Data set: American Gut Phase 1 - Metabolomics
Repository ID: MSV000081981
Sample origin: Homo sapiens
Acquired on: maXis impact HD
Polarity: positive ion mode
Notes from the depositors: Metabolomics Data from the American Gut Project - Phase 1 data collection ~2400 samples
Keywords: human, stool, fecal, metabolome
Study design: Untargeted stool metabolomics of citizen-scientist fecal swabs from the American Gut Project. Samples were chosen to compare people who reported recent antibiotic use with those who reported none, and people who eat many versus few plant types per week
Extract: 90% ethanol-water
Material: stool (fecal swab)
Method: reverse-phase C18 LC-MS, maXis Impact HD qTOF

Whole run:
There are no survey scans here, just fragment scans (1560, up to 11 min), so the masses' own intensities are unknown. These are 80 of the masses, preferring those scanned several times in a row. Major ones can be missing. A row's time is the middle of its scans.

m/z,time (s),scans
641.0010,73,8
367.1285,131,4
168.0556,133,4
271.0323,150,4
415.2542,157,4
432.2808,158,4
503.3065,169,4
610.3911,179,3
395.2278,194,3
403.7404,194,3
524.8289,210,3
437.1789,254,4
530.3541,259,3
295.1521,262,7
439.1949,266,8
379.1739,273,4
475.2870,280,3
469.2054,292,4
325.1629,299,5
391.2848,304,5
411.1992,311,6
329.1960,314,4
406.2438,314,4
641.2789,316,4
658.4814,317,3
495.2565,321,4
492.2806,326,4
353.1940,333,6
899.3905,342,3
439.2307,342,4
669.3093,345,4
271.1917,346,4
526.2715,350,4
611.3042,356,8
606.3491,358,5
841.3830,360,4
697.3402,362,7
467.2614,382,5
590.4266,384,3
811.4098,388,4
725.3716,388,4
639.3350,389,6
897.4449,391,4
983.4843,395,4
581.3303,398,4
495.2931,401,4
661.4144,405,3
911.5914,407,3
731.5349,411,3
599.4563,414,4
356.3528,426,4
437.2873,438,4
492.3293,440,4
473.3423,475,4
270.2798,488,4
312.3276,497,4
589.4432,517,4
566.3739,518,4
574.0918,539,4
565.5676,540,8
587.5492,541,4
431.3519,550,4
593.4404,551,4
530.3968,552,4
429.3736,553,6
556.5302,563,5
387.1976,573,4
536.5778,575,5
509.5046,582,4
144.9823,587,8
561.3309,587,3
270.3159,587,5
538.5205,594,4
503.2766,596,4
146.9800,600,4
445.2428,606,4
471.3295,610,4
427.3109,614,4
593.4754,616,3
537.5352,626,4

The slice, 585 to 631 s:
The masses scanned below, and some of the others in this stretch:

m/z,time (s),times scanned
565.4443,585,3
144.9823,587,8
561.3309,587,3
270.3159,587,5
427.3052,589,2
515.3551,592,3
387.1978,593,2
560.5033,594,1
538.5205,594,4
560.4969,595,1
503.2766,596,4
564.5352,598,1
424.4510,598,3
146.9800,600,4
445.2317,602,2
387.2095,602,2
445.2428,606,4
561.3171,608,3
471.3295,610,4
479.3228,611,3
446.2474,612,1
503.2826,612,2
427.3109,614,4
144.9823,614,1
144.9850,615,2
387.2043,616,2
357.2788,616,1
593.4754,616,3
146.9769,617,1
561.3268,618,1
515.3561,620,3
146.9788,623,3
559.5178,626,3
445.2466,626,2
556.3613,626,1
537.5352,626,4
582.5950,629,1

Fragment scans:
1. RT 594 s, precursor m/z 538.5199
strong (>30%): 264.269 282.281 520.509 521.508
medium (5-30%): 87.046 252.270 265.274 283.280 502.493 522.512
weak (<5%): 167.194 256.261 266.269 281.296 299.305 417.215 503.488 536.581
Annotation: C34H68NO3+; most likely C34H67NO3 as [M+H]+. No structure assigned. Likely class: Sphingolipids. This scan alone may not settle the call.
Peak formulas, by exact mass: 520.509 = C34H66NO2+ | 264.269 = C18H34N+

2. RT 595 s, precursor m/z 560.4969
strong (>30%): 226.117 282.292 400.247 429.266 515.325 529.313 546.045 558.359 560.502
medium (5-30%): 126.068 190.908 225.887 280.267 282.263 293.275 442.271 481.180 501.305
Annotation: No confident formula. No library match.

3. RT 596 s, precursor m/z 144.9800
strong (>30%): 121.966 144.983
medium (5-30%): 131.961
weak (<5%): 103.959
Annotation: Reads as inorganic or metal-containing ion.

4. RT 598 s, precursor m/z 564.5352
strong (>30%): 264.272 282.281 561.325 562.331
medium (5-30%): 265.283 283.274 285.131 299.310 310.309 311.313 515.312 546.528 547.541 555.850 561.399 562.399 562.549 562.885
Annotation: Ion formula probably C36H70NO3+. Some main peaks are unassigned, so the spectrum may be mixed.

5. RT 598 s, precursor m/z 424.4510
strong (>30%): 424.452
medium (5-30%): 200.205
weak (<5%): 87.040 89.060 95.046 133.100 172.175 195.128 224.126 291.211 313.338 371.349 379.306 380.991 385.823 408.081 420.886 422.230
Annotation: Ion formula probably C28H58NO+. This scan alone may not settle the call.

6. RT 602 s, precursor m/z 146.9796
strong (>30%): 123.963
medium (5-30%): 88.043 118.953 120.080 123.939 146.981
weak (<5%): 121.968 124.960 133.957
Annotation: Reads as inorganic or metal-containing ion.

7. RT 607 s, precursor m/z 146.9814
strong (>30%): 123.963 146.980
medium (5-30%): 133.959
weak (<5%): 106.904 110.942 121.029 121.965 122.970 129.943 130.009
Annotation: Reads as inorganic or metal-containing ion.

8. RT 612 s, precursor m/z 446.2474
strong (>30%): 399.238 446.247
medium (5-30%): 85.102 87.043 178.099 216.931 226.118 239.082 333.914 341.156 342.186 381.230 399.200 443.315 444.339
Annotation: Fragments with one fitting formula: 87.043 C4H7O2+, 85.102 C6H13+. No confident formula. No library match.

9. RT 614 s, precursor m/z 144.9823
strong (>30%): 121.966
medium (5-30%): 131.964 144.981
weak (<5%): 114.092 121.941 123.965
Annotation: Reads as inorganic or metal-containing ion.

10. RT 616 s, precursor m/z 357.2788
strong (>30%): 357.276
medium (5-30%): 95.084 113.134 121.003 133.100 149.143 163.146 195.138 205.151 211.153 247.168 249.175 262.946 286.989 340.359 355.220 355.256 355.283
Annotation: Ion formula probably C24H37O2+.

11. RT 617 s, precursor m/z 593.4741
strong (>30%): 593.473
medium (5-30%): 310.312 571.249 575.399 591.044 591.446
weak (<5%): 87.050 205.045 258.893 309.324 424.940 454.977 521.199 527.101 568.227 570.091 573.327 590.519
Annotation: Ion formula probably C36H65O6+. This scan alone may not settle the call.

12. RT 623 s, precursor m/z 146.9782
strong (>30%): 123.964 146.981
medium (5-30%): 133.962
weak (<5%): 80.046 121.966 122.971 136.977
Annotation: Reads as inorganic or metal-containing ion.

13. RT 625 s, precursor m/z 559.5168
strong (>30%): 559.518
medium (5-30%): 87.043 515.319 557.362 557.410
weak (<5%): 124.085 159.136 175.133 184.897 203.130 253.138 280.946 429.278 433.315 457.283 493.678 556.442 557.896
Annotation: Ion formula probably C34H68N2NaO2+. This ion alone may not settle the call.

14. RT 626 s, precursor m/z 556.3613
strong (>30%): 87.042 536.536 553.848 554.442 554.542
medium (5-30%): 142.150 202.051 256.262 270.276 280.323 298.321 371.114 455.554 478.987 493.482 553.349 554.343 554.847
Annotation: No confident formula. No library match.

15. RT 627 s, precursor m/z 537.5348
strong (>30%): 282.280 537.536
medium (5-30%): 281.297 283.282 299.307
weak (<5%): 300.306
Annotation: Tentatively N-[2-(hexadecanoylamino)ethyl]hexadecanamide, CCCCCCCCCCCCCCCC(=O)NCCNC(=O)CCCCCCCCCCCCCCC or a related isomer (C34H68N2O2, [M+H]+). Likely class: Fatty Acyls. This scan alone may not settle the call.
Peak formulas, by exact mass: 537.536 = precursor | 282.280 = C18H36NO+

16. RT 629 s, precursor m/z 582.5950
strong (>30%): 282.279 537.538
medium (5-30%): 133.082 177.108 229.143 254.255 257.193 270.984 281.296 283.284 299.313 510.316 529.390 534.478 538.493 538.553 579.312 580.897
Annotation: Ion formula probably C36H76N3O2+. This scan alone may not settle the call.

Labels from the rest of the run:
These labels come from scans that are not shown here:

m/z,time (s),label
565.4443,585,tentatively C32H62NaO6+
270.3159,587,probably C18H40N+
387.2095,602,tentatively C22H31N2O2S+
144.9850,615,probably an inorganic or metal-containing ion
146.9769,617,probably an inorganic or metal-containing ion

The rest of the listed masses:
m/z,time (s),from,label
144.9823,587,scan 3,probably an inorganic or metal-containing ion
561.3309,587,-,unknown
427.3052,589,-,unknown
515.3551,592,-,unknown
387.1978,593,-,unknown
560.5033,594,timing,probably [M+Na]+ of the molecule that gives 538.5205 (C34H67NO3)
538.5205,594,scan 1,probably C34H67NO3 [M+H]+
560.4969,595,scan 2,unknown
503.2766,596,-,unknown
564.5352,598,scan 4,tentatively C36H70NO3+ (the spectrum may be mixed)
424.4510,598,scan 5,tentatively C28H58NO+
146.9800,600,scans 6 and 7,probably an inorganic or metal-containing ion
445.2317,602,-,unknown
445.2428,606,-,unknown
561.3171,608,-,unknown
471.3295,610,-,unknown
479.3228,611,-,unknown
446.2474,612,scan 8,unknown
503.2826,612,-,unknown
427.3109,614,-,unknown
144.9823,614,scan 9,probably an inorganic or metal-containing ion
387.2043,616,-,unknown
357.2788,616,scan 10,tentatively C24H37O2+
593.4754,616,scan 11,tentatively C36H65O6+
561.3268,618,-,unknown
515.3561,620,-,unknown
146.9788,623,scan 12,probably an inorganic or metal-containing ion
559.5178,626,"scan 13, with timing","probably [M+Na]+ of the molecule that gives 537.5352 (tentatively N-[2-(hexadecanoylamino)ethyl]hexadecanamide or an isomer), usually a lab contaminant"
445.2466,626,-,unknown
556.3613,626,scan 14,unknown
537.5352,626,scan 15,"tentatively N-[2-(hexadecanoylamino)ethyl]hexadecanamide or an isomer, C34H68N2O2 [M+H]+, usually a lab contaminant"
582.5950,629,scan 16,tentatively C36H76N3O2+

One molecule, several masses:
- At 594 s, 2 masses probably come from one molecule, C34H67NO3: 538.5205 [M+H]+ and 560.5033 [M+Na]+.
- At 626 s, 2 masses probably come from one molecule, tentatively N-[2-(hexadecanoylamino)ethyl]hexadecanamide or an isomer (C34H68N2O2), usually a lab contaminant: 537.5352 [M+H]+ and 559.5178 [M+Na]+.